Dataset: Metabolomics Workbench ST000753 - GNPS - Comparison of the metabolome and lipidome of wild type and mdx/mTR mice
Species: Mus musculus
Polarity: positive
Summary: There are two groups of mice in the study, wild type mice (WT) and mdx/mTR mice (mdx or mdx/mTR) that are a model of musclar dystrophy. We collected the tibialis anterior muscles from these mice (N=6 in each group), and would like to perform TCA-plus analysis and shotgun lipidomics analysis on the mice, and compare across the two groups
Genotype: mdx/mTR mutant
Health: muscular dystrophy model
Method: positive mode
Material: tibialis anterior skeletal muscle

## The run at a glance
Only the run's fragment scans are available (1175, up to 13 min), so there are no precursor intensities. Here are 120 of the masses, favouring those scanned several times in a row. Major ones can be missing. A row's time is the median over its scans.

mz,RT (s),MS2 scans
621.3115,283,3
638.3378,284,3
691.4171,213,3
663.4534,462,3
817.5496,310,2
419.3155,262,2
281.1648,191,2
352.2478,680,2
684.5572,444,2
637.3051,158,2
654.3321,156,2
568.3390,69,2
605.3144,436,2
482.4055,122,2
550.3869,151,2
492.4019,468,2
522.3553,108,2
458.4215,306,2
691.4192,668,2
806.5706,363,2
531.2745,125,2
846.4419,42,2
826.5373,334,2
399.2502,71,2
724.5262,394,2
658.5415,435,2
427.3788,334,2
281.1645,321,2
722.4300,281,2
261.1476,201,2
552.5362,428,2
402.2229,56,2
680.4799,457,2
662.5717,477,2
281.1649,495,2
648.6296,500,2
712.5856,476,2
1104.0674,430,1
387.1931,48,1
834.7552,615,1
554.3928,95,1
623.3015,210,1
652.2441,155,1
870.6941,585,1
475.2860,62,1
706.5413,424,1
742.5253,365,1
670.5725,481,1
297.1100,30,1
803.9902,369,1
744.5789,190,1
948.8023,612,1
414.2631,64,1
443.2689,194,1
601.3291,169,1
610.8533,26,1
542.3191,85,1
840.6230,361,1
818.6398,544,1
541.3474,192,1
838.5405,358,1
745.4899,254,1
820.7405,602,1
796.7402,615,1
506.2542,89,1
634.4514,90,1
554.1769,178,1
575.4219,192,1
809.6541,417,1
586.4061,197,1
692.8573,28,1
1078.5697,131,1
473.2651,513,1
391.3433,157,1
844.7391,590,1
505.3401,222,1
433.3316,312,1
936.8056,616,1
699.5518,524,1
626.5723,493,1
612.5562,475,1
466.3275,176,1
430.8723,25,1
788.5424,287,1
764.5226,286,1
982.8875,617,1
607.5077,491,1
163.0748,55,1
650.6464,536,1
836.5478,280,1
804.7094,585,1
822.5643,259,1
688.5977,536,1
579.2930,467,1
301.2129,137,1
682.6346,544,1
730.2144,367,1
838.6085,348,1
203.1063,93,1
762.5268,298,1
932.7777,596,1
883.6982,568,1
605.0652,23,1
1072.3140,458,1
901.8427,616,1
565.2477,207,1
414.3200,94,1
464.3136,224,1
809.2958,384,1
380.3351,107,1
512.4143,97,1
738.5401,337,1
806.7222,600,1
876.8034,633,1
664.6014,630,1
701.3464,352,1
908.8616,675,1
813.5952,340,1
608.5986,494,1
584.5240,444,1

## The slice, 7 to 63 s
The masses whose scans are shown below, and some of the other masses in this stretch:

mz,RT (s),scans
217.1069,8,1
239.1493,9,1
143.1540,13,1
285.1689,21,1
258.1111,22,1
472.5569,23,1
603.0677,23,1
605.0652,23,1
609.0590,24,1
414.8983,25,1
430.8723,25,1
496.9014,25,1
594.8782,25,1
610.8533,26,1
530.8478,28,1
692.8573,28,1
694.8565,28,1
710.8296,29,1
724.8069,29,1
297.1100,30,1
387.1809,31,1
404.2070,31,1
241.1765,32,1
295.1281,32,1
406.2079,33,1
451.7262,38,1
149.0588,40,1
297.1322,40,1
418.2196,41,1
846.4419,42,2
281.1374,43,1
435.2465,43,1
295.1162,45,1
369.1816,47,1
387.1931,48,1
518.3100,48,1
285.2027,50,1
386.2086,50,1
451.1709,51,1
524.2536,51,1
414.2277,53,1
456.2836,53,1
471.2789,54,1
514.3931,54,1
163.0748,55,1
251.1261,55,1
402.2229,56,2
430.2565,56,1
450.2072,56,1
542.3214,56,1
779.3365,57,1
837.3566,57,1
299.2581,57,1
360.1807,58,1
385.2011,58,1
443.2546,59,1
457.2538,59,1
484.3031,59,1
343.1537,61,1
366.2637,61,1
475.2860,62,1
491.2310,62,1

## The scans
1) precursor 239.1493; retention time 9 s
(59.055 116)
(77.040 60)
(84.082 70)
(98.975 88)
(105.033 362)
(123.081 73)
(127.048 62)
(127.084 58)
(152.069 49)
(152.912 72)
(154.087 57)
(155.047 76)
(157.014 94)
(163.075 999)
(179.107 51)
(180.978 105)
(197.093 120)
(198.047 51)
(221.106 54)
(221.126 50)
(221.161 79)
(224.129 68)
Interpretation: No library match. No confident formula. By mass alone: 154.087 C8H12NO2+.

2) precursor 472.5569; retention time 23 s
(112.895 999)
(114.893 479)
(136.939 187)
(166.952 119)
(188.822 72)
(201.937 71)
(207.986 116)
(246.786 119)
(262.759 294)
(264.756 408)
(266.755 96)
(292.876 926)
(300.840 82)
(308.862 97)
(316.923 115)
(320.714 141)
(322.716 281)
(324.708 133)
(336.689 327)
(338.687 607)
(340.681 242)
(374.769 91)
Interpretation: Reads as inorganic or metal-containing ion. (p = 0.80)

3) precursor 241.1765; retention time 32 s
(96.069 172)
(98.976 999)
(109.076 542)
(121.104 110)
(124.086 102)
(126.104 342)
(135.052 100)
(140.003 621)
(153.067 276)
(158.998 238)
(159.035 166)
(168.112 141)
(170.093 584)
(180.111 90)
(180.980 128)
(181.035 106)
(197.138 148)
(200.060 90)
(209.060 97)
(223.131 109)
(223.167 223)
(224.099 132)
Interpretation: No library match. No confident formula. Precursor loses H2O to 223.167.

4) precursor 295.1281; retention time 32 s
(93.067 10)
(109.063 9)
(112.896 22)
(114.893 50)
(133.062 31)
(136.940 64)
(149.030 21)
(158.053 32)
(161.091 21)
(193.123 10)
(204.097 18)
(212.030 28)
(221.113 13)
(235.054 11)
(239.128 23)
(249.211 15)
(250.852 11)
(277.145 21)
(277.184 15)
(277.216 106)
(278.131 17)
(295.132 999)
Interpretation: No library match. No confident formula.

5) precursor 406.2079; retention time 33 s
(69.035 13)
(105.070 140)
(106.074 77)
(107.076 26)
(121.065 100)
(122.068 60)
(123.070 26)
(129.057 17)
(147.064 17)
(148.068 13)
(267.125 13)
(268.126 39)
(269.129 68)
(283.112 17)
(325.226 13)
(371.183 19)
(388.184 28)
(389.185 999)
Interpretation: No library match. Ranked ion formulas (unconfirmed): C22H29N3NaO3+ 0.11. By mass alone: 105.070 C8H9+.

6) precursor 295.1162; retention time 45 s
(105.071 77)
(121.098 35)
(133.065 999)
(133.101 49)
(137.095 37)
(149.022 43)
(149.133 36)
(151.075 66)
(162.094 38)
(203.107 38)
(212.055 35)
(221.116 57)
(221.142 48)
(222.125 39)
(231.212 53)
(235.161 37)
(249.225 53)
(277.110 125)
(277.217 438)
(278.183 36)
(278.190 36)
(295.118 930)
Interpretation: Best ion formula, uncertain: C15H19O6+. The call may need more than this one scan. (p = 0.68).
Peaks: m/z 105.071 C8H9+ | m/z 133.065 C9H9O+ | m/z 133.101 C10H13+ | m/z 149.022 C8H5O3+ | m/z 151.075 C9H11O2+ | m/z 221.116 C13H17O3+ (C2H2O3 lost) | m/z 295.118 C15H19O6+ precursor

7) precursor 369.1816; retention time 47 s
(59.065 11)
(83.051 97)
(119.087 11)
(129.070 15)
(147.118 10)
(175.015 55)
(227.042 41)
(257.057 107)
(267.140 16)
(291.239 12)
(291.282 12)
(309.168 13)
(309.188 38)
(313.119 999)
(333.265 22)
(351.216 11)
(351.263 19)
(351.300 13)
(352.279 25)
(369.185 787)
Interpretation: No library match. Ranked ion formulas (unconfirmed): C21H25N2O4+ 0.61. If right, neutral C21H24N2O4, [M+H]+. Assuming C21H25N2O4+: fragments: 313.119 C17H17N2O4+, 257.057 C13H9N2O4+. Precursor loses C4H8 to 313.119.

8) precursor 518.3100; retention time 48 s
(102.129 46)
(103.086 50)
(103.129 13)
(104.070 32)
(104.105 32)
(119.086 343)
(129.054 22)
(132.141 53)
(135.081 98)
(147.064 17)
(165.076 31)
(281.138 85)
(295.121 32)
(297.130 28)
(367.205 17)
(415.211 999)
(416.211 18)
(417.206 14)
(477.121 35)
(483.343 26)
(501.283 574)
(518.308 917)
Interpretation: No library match. Ranked ion formulas (unconfirmed): C25H40N7O5+ 0.09. Precursor loses NH3 to 501.283. By mass alone: 119.086 C9H11+, 103.086 C4H11N2O+.

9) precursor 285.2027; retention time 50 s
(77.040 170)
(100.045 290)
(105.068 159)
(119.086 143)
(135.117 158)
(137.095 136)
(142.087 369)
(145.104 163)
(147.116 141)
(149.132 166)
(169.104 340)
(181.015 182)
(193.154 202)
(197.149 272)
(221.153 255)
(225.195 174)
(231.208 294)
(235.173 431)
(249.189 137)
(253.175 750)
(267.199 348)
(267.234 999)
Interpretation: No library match. No confident formula. By mass alone: 77.040 C6H5+.

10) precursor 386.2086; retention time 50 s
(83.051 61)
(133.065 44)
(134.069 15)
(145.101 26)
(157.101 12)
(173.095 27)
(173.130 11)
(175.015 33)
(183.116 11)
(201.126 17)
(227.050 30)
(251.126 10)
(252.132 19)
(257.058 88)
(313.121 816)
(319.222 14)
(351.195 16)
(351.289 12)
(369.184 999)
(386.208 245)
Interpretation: Best ion formula, uncertain: C19H33NO5P+. (p = 0.57).
Peaks: m/z 133.065 C9H9O+ | m/z 257.058 C11H14O5P+ | m/z 313.121 C15H22O5P+ (C4H11N lost) | m/z 369.184 C19H30O5P+ (NH3 lost) | m/z 386.208 C19H33NO5P+ precursor

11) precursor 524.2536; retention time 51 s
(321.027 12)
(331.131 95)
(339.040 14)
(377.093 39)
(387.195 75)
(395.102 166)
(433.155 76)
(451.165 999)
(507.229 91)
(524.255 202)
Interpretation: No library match. No confident formula.

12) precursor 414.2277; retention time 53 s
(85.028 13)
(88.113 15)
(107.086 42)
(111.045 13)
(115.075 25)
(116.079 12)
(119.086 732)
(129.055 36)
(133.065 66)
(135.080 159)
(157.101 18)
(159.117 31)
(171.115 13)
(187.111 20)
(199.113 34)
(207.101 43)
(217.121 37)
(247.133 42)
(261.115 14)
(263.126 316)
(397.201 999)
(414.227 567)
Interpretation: Ion C24H32NO5+, likely [M+NH4]+ of C24H28O5; structure open. (p = 0.88).
Peaks: m/z 107.086 C8H11+ | m/z 119.086 C9H11+ | m/z 133.065 C9H9O+ | m/z 135.080 C9H11O+ | m/z 207.101 C12H15O3+ | m/z 247.133 C15H19O3+ | m/z 263.126 C15H19O4+ | m/z 397.201 C24H29O5+ (NH3 lost) | m/z 414.227 C24H32NO5+ precursor

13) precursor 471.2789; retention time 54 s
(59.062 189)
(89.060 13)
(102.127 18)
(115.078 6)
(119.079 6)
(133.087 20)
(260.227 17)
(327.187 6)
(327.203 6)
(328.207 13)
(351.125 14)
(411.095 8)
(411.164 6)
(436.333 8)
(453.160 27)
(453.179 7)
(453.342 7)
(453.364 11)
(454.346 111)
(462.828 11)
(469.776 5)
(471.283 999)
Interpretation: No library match. No confident formula. By mass alone: 133.087 C6H13O3+, 102.127 C6H16N+, 89.060 C4H9O2+.

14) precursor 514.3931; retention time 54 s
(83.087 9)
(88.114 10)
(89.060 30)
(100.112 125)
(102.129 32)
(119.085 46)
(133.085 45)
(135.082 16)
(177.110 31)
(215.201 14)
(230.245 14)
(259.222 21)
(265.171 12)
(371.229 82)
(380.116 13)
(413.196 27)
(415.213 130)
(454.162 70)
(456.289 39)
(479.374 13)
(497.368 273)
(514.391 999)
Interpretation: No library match. No confident formula. Precursor loses NH3 to 497.368. By mass alone: 119.085 C9H11+, 102.129 C6H16N+, 100.112 C6H14N+, 89.060 C4H9O2+.

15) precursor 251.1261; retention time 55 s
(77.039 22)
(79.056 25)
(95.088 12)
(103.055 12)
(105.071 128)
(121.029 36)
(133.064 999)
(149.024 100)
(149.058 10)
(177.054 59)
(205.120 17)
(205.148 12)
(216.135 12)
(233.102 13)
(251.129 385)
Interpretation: Ion C14H19O4+, likely [M+H]+ of C14H18O4; structure open. (p = 0.81).
Peaks: m/z 133.064 C9H9O+ | m/z 149.024 C8H5O3+ | m/z 177.054 C10H9O3+ (C4H10O lost) | m/z 251.129 C14H19O4+ precursor

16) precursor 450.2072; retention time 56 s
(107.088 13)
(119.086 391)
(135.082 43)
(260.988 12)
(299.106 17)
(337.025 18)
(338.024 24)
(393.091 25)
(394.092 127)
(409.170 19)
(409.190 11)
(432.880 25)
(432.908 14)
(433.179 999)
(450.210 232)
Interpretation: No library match. Ranked ion formulas (unconfirmed): C30H28NO3+ 0.73. Assuming C30H28NO3+: peaks explained: 433.179 C30H25O3+, 119.086 C9H11+. Precursor loses NH3 to 433.179.

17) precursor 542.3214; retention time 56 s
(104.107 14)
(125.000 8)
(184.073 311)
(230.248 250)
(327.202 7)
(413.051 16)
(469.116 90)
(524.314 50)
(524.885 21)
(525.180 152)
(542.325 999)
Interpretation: Probably LPC 20:5, C28H48NO7P, as [M+H]+. (p = 0.77).
Peaks: m/z 104.107 C5H14NO+ | m/z 184.073 C5H15NO4P+ | m/z 230.248 C14H32NO+ | m/z 524.314 C28H47NO6P+ (H2O lost) | m/z 542.325 C28H49NO7P+ precursor

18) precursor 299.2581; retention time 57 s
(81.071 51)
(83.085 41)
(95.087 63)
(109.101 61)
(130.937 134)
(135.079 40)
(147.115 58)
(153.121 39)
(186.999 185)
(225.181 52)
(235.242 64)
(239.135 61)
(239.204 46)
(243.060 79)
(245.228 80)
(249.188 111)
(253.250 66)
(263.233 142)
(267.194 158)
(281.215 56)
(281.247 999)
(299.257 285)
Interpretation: Best ion formula, uncertain: C18H35O3+. This ion alone may not settle the call. (p = 0.51).
Peaks: m/z 81.071 C6H9+ | m/z 83.085 C6H11+ | m/z 109.101 C8H13+ | m/z 235.242 C17H31+ (CH2O2 + H2O lost) | m/z 245.228 C18H29+ (3 H2O lost) | m/z 281.247 C18H33O2+ (H2O lost) | m/z 299.257 C18H35O3+ precursor

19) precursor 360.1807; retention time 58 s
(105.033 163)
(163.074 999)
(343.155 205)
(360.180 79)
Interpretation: [M+NH4]+ of C20H22O5; a weak lead is Di(propylene glycol) dibenzoate, CC(COCC(C)OC(=O)c1ccccc1)OC(=O)c1ccccc1 or something close to it. (p = 0.58).
Peaks: m/z 105.033 C7H5O+ | m/z 163.074 C10H11O2+ | m/z 343.155 C20H23O5+ (NH3 lost) | m/z 360.180 C20H26NO5+ precursor
Ranked candidates for C20H22O5 [M+NH4]+: Di(propylene glycol) dibenzoate, CC(COCC(C)OC(=O)c1ccccc1)OC(=O)c1ccccc1: 0.40 | 3-(3-benzoyloxypropoxy)propyl benzoate, O=C(OCCCOCCCOC(=O)c1ccccc1)c1ccccc1: 0.08 | 2-(2-benzoyloxypropoxy)propyl benzoate, CC(COC(=O)c1ccccc1)OCC(C)OC(=O)c1ccccc1: 0.04 | 2-(1-benzoyloxypropan-2-yloxy)propyl benzoate, CC(COC(=O)c1ccccc1)OC(C)COC(=O)c1ccccc1: 0.03 | none of these: 0.45

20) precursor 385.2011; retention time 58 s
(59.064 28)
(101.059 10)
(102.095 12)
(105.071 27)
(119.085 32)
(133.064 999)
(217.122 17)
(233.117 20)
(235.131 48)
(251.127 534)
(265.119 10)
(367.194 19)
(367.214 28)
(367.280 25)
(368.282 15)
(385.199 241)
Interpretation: Ion C23H29O5+, likely [M+H]+ of C23H28O5; structure open. (p = 0.86).
Peaks: m/z 133.064 C9H9O+ | m/z 251.127 C14H19O4+ | m/z 385.199 C23H29O5+ precursor

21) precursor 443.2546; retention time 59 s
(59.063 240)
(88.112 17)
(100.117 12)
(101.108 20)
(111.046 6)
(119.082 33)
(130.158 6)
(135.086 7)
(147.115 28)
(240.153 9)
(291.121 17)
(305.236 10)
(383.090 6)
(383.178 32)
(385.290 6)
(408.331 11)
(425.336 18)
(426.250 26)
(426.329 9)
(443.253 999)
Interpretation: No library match. No confident formula. By mass alone: 101.108 C5H13N2+, 88.112 C5H14N+.

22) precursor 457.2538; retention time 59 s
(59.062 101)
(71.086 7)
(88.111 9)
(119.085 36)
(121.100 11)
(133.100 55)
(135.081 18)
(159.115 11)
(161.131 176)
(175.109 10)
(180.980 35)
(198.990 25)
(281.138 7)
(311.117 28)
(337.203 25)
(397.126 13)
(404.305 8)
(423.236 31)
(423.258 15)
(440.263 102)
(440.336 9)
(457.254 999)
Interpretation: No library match. No confident formula. By mass alone: 135.081 C9H11O+, 119.085 C9H11+.

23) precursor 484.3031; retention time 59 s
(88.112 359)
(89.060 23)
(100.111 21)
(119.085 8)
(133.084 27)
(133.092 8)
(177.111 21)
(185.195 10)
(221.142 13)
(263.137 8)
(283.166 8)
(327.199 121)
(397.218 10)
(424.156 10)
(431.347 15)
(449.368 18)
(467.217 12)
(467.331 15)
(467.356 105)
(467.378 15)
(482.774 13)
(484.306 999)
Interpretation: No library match. No confident formula. By mass alone: 89.060 C4H9O2+, 88.112 C5H14N+.

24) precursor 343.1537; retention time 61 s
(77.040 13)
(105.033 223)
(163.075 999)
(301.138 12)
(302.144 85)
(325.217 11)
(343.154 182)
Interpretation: Comes out with scan 19, and the two masses fit one molecule, C20H22O5, as [M+NH4]+ there and [M+H]+ here. Tentatively Di(propylene glycol) dibenzoate, CC(COCC(C)OC(=O)c1ccccc1)OC(=O)c1ccccc1 (C20H22O5, [M+H]+). (p = 0.69).
Peaks: m/z 105.033 C7H5O+ | m/z 163.075 C10H11O2+ | m/z 343.154 C20H23O5+ precursor
Ranked candidates for C20H22O5 [M+H]+: Di(propylene glycol) dibenzoate, CC(COCC(C)OC(=O)c1ccccc1)OC(=O)c1ccccc1: 0.69 | 2-(2-benzoyloxypropoxy)propyl benzoate, CC(COC(=O)c1ccccc1)OCC(C)OC(=O)c1ccccc1: 0.09 | 3-(3-benzoyloxypropoxy)propyl benzoate, O=C(OCCCOCCCOC(=O)c1ccccc1)c1ccccc1: 0.08 | 2-(1-benzoyloxypropan-2-yloxy)propyl benzoate, CC(COC(=O)c1ccccc1)OC(C)COC(=O)c1ccccc1: 0.08 | none of these: 0.06

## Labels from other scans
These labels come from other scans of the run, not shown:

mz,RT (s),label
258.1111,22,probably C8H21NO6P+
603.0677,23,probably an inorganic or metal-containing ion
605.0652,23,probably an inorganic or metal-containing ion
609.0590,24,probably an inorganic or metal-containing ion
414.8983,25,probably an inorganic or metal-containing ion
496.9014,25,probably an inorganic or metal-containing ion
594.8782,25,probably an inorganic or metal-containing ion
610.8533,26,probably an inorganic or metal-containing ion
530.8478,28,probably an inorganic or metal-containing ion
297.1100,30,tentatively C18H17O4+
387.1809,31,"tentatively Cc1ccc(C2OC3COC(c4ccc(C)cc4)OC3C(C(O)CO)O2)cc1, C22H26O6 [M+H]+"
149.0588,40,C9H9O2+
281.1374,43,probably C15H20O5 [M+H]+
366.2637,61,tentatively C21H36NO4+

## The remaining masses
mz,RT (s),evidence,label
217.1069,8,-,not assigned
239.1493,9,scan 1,not assigned
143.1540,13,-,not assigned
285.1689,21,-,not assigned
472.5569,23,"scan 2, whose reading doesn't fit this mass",not assigned
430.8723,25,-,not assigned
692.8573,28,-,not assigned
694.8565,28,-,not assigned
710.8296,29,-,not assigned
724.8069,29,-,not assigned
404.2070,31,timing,probably [M+NH4]+ of the molecule that gives 387.1809 (C22H26O6)
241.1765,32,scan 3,not assigned
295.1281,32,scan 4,not assigned
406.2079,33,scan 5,not assigned
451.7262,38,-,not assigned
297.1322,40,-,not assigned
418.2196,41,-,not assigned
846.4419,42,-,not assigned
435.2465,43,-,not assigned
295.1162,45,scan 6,tentatively C15H19O6+
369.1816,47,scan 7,not assigned
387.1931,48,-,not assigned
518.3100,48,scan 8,not assigned
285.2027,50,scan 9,not assigned
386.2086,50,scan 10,tentatively C19H33NO5P+
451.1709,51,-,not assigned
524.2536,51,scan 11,not assigned
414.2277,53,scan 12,probably C24H28O5 [M+NH4]+
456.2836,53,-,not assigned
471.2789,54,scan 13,not assigned
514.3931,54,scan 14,not assigned
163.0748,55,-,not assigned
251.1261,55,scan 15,probably C14H18O4 [M+H]+
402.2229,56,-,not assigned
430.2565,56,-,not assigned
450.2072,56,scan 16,not assigned
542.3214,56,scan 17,"likely LPC 20:5, C28H48NO7P [M+H]+"
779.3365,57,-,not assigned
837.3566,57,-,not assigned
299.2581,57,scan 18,tentatively C18H35O3+
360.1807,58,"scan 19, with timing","probably [M+NH4]+ of the molecule that gives 343.1537 (tentatively Di(propylene glycol) dibenzoate), usually a lab contaminant"
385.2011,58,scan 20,probably C23H28O5 [M+H]+
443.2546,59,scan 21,not assigned
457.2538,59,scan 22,not assigned
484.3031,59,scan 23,not assigned
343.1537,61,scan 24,"tentatively Di(propylene glycol) dibenzoate, C20H22O5 [M+H]+, usually a lab contaminant"
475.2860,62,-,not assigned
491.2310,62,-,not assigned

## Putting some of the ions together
- At 31 s, 2 masses probably come from one molecule, tentatively Cc1ccc(C2OC3COC(c4ccc(C)cc4)OC3C(C(O)CO)O2)cc1 (C22H26O6): 387.1809 [M+H]+ and 404.2070 [M+NH4]+.
- At 61 s, 2 masses probably come from one molecule, tentatively Di(propylene glycol) dibenzoate (C20H22O5), usually a lab contaminant: 343.1537 [M+H]+ and 360.1807 [M+NH4]+.